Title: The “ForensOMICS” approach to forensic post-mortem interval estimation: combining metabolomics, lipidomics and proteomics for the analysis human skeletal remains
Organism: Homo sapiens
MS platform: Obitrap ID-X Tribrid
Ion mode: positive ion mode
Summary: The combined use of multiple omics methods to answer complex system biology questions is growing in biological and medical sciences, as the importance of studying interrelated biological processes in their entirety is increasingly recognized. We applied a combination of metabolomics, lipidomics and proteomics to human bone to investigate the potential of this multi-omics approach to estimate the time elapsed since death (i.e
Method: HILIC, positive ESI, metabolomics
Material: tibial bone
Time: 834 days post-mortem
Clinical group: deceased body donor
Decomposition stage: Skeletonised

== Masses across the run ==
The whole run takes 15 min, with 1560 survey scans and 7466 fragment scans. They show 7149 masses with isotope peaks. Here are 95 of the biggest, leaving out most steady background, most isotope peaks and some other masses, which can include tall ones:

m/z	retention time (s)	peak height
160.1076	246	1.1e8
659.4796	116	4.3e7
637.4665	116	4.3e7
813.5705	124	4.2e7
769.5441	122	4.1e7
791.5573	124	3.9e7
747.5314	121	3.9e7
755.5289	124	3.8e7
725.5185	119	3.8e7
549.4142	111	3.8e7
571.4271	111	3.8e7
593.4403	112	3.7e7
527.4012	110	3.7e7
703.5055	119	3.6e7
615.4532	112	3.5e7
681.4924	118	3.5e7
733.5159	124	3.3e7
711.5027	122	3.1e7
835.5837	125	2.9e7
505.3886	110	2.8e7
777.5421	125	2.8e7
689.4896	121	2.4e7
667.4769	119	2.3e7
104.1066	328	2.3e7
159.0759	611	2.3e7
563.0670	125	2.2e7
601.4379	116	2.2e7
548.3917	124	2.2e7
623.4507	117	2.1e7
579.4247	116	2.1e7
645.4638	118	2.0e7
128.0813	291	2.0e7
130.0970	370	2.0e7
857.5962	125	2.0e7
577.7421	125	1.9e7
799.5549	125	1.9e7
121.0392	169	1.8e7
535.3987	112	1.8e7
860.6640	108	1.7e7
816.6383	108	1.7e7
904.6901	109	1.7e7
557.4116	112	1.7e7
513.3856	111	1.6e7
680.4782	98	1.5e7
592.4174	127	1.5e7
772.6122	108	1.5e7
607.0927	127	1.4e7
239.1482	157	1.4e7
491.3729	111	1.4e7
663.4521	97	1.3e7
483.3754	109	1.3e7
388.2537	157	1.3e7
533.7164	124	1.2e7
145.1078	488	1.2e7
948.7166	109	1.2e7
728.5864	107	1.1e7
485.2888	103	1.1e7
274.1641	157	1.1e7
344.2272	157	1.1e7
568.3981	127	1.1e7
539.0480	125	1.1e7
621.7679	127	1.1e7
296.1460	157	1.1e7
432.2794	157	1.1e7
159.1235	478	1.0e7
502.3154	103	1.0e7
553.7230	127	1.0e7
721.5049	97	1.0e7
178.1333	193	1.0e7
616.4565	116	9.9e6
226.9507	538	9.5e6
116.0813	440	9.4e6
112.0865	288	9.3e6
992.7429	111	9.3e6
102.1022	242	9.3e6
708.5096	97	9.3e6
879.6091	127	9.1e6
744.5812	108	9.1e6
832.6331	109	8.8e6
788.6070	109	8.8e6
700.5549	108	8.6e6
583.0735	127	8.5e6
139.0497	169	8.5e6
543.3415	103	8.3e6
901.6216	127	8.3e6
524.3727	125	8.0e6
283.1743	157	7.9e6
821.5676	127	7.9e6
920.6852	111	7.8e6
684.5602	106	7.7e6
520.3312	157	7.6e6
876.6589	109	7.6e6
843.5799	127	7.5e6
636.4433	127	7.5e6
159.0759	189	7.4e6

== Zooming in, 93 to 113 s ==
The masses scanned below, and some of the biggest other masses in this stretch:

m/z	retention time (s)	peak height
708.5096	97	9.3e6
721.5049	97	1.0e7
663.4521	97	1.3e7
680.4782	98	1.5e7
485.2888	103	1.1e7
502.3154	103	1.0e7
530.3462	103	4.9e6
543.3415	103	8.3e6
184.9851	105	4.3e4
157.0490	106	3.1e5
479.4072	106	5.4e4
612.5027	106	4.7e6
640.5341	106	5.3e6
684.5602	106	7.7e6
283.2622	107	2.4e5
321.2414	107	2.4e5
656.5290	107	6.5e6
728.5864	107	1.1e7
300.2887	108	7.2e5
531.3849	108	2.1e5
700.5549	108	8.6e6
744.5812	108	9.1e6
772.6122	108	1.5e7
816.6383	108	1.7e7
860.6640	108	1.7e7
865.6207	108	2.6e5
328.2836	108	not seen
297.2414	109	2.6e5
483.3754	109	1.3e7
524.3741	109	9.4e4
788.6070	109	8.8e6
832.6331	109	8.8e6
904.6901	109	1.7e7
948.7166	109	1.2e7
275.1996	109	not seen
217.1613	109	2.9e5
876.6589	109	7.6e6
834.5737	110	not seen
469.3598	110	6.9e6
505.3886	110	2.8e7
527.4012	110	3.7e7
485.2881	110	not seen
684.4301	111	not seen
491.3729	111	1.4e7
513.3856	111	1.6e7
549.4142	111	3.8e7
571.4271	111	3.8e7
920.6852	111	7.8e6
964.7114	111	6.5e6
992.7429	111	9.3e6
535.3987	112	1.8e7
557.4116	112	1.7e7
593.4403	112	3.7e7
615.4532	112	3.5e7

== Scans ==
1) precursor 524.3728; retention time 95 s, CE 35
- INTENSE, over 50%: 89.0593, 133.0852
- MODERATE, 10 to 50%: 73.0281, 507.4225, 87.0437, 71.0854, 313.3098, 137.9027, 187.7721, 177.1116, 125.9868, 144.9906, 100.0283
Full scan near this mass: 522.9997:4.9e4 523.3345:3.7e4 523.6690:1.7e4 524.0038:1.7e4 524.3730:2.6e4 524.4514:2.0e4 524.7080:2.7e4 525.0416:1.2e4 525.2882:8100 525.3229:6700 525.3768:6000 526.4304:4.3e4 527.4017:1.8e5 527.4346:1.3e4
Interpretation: No formula scored well. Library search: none. The spectrum may be mixed.

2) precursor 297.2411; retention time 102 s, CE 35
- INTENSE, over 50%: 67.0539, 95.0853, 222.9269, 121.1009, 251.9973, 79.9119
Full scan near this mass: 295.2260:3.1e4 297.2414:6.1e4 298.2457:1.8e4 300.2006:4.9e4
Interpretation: Tentatively the lipid FA 18:2;O (C18H32O3, [M+H]+).
Assigned peaks: m/z 121.1009 C9H13+; m/z 95.0853 C7H11+; m/z 67.0539 C5H7+

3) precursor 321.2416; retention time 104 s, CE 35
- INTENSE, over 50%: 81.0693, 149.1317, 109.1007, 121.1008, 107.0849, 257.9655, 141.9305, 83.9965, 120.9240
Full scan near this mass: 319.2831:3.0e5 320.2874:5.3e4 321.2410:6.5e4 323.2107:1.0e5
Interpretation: Composition C20H33O3+; not identified further.
Assigned peaks: m/z 149.1317 C11H17+; m/z 121.1008 C9H13+; m/z 109.1007 C8H13+; m/z 107.0849 C8H11+; m/z 81.0693 C6H9+

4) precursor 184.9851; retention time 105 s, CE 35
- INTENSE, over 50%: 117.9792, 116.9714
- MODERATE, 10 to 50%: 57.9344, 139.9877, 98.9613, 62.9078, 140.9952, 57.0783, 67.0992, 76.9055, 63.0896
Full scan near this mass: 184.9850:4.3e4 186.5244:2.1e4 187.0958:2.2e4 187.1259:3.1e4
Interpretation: Likely inorganic or metal-containing ion.

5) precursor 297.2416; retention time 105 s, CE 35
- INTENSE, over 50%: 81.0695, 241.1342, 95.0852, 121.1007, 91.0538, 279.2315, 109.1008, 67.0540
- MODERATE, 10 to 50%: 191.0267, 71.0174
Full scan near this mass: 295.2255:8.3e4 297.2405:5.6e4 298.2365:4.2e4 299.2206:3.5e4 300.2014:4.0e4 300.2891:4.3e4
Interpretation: Tentatively the lipid FA 18:2;O (C18H32O3, [M+H]+).
Assigned peaks: m/z 121.1007 C9H13+; m/z 109.1008 C8H13+; m/z 95.0852 C7H11+; m/z 91.0538 C7H7+; m/z 81.0695 C6H9+; m/z 67.0540 C5H7+

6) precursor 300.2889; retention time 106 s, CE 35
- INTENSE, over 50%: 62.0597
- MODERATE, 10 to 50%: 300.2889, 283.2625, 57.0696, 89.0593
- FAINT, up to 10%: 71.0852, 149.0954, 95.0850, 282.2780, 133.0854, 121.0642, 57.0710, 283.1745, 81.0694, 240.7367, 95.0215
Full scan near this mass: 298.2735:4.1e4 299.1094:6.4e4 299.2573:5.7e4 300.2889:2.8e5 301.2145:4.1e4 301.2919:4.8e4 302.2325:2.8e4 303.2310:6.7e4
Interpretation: Putatively Palmitoylethanolamide (C18H37NO2, [M+H]+): CCCCCCCCCCCCCCCC(=O)NCCO Shorthand NAE 16:0. Chain isomers are possible. Compound class: Carboximidic acids and derivatives.
Assigned peaks: m/z 300.2889 C18H38NO2+ (precursor); m/z 283.2625 C18H35O2+ (NH3 lost); m/z 282.2780 C18H36NO+ (H2O lost); m/z 95.0850 C7H11+; m/z 81.0694 C6H9+; m/z 71.0852 C5H11+; m/z 62.0597 C2H8NO+; m/z 57.0696 C4H9+

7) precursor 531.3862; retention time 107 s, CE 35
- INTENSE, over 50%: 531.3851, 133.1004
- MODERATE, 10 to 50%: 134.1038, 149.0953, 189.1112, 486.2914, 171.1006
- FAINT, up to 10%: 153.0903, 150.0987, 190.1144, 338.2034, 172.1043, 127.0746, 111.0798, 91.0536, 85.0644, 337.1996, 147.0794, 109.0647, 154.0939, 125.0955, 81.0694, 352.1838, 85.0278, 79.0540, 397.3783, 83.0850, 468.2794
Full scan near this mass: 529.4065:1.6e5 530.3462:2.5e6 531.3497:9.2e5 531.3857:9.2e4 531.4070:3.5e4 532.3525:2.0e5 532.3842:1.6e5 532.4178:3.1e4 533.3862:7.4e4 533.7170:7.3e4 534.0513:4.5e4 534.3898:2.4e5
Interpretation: No formula scored well. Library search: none. The spectrum may be mixed.

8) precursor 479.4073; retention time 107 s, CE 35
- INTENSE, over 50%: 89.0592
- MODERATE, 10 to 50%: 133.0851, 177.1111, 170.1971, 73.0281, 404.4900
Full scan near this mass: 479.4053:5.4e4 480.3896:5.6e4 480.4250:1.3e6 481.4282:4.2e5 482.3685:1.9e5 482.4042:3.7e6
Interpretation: Ion formula probably C30H55O4+. A better scan would help confirm this.
Structure candidates for C30H54O4 [M+H]+, most likely first: 0.11 2-[2-(2-octadecoxyethoxy)ethoxy]ethoxybenzene, CCCCCCCCCCCCCCCCCCOCCOCCOCCOc1ccccc1; 0.89 not listed
Assigned peaks: m/z 73.0281 C3H5O2+

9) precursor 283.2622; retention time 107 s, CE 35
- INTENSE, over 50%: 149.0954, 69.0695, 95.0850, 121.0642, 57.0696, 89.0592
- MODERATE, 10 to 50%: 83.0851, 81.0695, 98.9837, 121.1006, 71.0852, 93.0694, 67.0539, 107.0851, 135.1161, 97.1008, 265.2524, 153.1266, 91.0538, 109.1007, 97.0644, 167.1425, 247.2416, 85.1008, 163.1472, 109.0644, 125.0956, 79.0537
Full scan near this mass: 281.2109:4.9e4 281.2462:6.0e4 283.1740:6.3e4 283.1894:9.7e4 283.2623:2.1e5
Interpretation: Appears at about the same time as scan 6, and together they fit one molecule, C18H37NO2, as [M+H]+ there and [M+H-NH3]+ here. The ion is then C18H35O2+.
Assigned peaks: m/z 247.2416 C18H31+ (2 H2O lost); m/z 167.1425 C11H19O+; m/z 153.1266 C10H17O+; m/z 135.1161 C10H15+; m/z 125.0956 C8H13O+; m/z 121.1006 C9H13+; m/z 109.1007 C8H13+; m/z 109.0644 C7H9O+; m/z 107.0851 C8H11+; m/z 97.1008 C7H13+; m/z 97.0644 C6H9O+; m/z 95.0850 C7H11+; m/z 93.0694 C7H9+; m/z 91.0538 C7H7+; m/z 85.1008 C6H13+; m/z 83.0851 C6H11+; m/z 81.0695 C6H9+; m/z 79.0537 C6H7+; m/z 71.0852 C5H11+; m/z 69.0695 C5H9+; m/z 67.0539 C5H7+; m/z 57.0696 C4H9+

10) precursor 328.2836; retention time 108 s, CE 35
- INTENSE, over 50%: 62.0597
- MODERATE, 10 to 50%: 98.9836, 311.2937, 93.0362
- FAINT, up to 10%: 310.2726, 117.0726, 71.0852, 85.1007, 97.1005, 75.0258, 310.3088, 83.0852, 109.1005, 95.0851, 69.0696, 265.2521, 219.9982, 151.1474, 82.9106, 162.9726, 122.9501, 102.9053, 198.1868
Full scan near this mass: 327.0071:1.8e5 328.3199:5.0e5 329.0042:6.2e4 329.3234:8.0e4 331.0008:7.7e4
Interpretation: Likely formula C19H37NO3 ([M+H]+, ion C19H38NO3+). Class: Organonitrogen compounds.
Assigned peaks: m/z 310.2726 C19H36NO2+ (H2O lost); m/z 109.1005 C8H13+; m/z 97.1005 C7H13+; m/z 95.0851 C7H11+; m/z 85.1007 C6H13+; m/z 83.0852 C6H11+; m/z 71.0852 C5H11+; m/z 62.0597 C2H8NO+

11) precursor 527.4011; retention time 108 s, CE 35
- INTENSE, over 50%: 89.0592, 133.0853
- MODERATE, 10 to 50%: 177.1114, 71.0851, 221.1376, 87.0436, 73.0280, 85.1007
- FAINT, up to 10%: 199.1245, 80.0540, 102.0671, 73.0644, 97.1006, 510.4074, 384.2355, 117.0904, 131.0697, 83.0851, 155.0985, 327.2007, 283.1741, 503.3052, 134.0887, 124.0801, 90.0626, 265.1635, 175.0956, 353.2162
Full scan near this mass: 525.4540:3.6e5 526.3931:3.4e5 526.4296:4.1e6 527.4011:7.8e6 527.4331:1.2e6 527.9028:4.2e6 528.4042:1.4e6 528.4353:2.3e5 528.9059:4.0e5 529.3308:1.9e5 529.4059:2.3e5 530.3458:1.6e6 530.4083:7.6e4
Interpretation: Likely multiply charged ion. This ion alone may not settle the call.

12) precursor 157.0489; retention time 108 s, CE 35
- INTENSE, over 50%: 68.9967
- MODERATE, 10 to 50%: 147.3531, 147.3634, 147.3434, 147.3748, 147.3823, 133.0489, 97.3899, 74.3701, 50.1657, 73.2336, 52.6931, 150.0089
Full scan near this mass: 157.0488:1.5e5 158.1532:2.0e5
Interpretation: Likely formula C7H8O4 ([M+H]+, ion C7H9O4+). Some main peaks are unassigned, so the spectrum may be mixed.

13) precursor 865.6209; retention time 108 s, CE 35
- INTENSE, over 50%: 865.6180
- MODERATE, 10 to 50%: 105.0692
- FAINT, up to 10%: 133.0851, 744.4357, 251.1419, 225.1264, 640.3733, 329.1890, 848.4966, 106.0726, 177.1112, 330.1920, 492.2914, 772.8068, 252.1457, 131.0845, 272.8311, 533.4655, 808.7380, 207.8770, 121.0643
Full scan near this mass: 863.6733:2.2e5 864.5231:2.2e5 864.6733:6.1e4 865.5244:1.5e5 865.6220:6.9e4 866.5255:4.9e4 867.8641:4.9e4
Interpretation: No formula scored well. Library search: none. The spectrum may be mixed.

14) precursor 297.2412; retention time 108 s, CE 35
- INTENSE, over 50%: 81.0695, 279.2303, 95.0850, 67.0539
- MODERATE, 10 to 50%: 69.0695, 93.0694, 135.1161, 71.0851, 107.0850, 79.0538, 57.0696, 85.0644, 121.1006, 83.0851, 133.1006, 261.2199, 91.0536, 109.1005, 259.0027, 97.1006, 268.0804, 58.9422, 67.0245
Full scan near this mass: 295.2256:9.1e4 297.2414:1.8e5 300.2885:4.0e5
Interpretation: Composition C18H33O3+; not identified further.
Assigned peaks: m/z 279.2303 C18H31O2+ (H2O lost); m/z 261.2199 C18H29O+ (2 H2O lost); m/z 135.1161 C10H15+; m/z 133.1006 C10H13+; m/z 121.1006 C9H13+; m/z 109.1005 C8H13+; m/z 107.0850 C8H11+; m/z 97.1006 C7H13+; m/z 95.0850 C7H11+; m/z 93.0694 C7H9+; m/z 91.0536 C7H7+; m/z 85.0644 C5H9O+; m/z 83.0851 C6H11+; m/z 81.0695 C6H9+; m/z 79.0538 C6H7+; m/z 71.0851 C5H11+; m/z 69.0695 C5H9+; m/z 67.0539 C5H7+; m/z 57.0696 C4H9+

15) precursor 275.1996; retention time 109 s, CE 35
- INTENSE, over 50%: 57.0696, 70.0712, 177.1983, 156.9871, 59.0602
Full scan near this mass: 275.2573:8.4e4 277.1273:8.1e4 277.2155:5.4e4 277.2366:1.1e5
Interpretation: Ion formula probably C18H27O2+. Some main peaks are unassigned, so the spectrum may be mixed.

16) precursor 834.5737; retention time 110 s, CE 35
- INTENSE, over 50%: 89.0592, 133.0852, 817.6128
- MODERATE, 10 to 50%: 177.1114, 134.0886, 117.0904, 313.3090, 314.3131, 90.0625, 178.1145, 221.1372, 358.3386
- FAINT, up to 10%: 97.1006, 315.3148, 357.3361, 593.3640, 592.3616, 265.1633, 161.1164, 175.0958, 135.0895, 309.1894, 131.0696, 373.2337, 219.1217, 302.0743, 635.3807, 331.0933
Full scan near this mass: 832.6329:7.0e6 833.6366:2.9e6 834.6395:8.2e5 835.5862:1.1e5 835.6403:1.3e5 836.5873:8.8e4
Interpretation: No formula scored well. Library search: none.

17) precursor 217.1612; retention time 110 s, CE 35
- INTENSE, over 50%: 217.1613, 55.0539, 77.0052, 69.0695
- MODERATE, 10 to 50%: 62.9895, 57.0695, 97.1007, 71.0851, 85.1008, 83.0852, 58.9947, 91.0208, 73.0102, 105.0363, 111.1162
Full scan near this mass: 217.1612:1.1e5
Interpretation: Likely formula C12H24OS ([M+H]+, ion C12H25OS+).
Structure candidates for C12H24OS [M+H]+, most likely first: 0.10 CCCCCCCCCCCC=S=O (in silico); 0.90 not listed
Assigned peaks: m/z 217.1613 C12H25OS+ (precursor); m/z 111.1162 C8H15+; m/z 105.0363 C4H9OS+; m/z 97.1007 C7H13+; m/z 91.0208 C3H7OS+; m/z 85.1008 C6H13+; m/z 83.0852 C6H11+; m/z 77.0052 C2H5OS+; m/z 73.0102 C3H5S+; m/z 71.0851 C5H11+; m/z 69.0695 C5H9+; m/z 62.9895 CH3OS+; m/z 58.9947 C2H3S+; m/z 57.0695 C4H9+; m/z 55.0539 C4H7+

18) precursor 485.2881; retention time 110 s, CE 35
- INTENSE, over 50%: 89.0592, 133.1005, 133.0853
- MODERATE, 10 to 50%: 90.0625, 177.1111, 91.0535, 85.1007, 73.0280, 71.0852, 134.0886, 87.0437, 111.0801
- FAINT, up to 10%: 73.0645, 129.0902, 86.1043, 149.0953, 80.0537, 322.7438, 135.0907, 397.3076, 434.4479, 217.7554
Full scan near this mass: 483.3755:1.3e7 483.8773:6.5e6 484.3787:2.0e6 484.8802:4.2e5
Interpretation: Tentatively CCCc1ccc(C2OC(C(O)CO)C3OC(c4ccc(CCC)cc4)OC(CCC)C3O2)cc1 (C29H40O6, [M+H]+). Class: Benzene and substituted derivatives.
Structure candidates for C29H40O6 [M+H]+, most likely first: 0.64 CCCc1ccc(C2OC(C(O)CO)C3OC(c4ccc(CCC)cc4)OC(CCC)C3O2)cc1; 0.36 not listed
Assigned peaks: m/z 397.3076 C27H41O2+ (C2O4 lost); m/z 149.0953 C10H13O+; m/z 133.1005 C10H13+; m/z 129.0902 C7H13O2+; m/z 111.0801 C7H11O+; m/z 91.0535 C7H7+; m/z 87.0437 C4H7O2+; m/z 85.1007 C6H13+; m/z 73.0645 C4H9O+; m/z 73.0280 C3H5O2+; m/z 71.0852 C5H11+

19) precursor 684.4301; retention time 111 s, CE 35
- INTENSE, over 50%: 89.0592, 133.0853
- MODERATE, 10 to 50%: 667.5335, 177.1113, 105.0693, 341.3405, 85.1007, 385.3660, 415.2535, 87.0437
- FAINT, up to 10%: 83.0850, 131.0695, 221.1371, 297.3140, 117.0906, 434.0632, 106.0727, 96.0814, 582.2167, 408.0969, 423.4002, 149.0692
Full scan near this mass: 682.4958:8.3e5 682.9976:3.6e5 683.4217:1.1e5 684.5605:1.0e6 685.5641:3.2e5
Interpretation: No formula scored well. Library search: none.

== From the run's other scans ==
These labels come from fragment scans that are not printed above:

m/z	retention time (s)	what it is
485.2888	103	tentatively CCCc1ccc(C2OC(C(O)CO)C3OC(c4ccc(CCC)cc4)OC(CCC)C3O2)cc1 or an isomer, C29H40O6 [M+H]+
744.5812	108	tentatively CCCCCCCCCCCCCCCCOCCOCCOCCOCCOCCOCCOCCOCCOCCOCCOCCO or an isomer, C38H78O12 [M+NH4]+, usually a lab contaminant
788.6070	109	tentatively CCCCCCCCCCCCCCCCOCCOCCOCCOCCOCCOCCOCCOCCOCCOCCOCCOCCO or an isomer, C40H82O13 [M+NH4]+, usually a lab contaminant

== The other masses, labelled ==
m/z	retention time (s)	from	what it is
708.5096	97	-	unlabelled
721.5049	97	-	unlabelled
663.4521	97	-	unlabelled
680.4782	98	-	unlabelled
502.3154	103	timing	probably [M+NH4]+ of the molecule that gives 485.2888 (C29H40O6)
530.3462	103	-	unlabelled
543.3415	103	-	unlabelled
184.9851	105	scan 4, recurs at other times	probably an inorganic or metal-containing ion (perhaps background, or a peak's tail)
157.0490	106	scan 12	probably C7H8O4 [M+H]+ (the spectrum may be mixed)
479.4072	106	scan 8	tentatively C30H55O4+
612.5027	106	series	likely an ethoxylated polymer, one of a series 44.026 Da apart in neutral mass
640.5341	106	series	likely an ethoxylated polymer, one of a series 44.026 Da apart in neutral mass
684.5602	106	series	likely an ethoxylated polymer, one of a series 44.026 Da apart in neutral mass
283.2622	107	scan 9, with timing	probably [M+H-NH3]+ of the molecule that gives 300.2887 (putatively Palmitoylethanolamide or an isomer)
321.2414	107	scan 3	C20H33O3+
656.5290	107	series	likely an ethoxylated polymer, one of a series 44.026 Da apart in neutral mass
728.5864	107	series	likely an ethoxylated polymer, one of a series 44.026 Da apart in neutral mass
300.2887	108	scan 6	putatively Palmitoylethanolamide or an isomer, C18H37NO2 [M+H]+
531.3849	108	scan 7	unlabelled
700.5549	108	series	likely an ethoxylated polymer, one of a series 44.026 Da apart in neutral mass
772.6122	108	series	likely an ethoxylated polymer, one of a series 44.026 Da apart in neutral mass
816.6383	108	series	likely an ethoxylated polymer, one of a series 44.026 Da apart in neutral mass
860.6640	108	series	likely an ethoxylated polymer, one of a series 44.026 Da apart in neutral mass
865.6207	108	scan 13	unlabelled
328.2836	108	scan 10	probably C19H37NO3 [M+H]+ (not in the survey scan, so doubtful)
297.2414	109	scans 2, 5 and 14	tentatively FA 18:2;O, C18H32O3 [M+H]+
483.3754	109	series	likely an ethoxylated polymer, one of a series 44.026 Da apart in neutral mass
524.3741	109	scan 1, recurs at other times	unlabelled (perhaps background, or a peak's tail)
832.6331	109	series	likely an ethoxylated polymer, one of a series 44.026 Da apart in neutral mass
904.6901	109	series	likely an ethoxylated polymer, one of a series 44.026 Da apart in neutral mass
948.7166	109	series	likely an ethoxylated polymer, one of a series 44.026 Da apart in neutral mass
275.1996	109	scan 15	tentatively C18H27O2+ (the spectrum may be mixed) (not in the survey scan, so doubtful)
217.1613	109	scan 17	probably C12H24OS [M+H]+
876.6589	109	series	likely an ethoxylated polymer, one of a series 44.026 Da apart in neutral mass
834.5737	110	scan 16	unlabelled
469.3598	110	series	likely an ethoxylated polymer, one of a series 44.026 Da apart in neutral mass
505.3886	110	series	likely an ethoxylated polymer, one of a series 44.026 Da apart in neutral mass
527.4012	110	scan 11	probably a multiply charged ion, in a PEG-type series, so probably a contaminant
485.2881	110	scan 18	tentatively CCCc1ccc(C2OC(C(O)CO)C3OC(c4ccc(CCC)cc4)OC(CCC)C3O2)cc1, C29H40O6 [M+H]+ (not in the survey scan, so doubtful)
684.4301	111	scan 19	unlabelled
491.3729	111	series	likely an ethoxylated polymer, one of a series 44.026 Da apart in neutral mass
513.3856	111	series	likely an ethoxylated polymer, one of a series 44.026 Da apart in neutral mass
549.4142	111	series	likely an ethoxylated polymer, one of a series 44.026 Da apart in neutral mass
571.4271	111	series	likely an ethoxylated polymer, one of a series 44.026 Da apart in neutral mass
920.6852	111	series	likely an ethoxylated polymer, one of a series 44.026 Da apart in neutral mass
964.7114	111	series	likely an ethoxylated polymer, one of a series 44.026 Da apart in neutral mass
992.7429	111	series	likely an ethoxylated polymer, one of a series 44.026 Da apart in neutral mass
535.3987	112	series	likely an ethoxylated polymer, one of a series 44.026 Da apart in neutral mass
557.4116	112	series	likely an ethoxylated polymer, one of a series 44.026 Da apart in neutral mass
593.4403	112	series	likely an ethoxylated polymer, one of a series 44.026 Da apart in neutral mass
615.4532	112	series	likely an ethoxylated polymer, one of a series 44.026 Da apart in neutral mass

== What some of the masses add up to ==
- At 103 s, 2 masses probably come from one molecule, tentatively CCCc1ccc(C2OC(C(O)CO)C3OC(c4ccc(CCC)cc4)OC(CCC)C3O2)cc1 or an isomer (C29H40O6): 485.2888 [M+H]+ and 502.3154 [M+NH4]+.
- At 108 s, 2 masses probably come from one molecule, putatively Palmitoylethanolamide or an isomer (C18H37NO2): 300.2887 [M+H]+ and 283.2622 [M+H-NH3]+.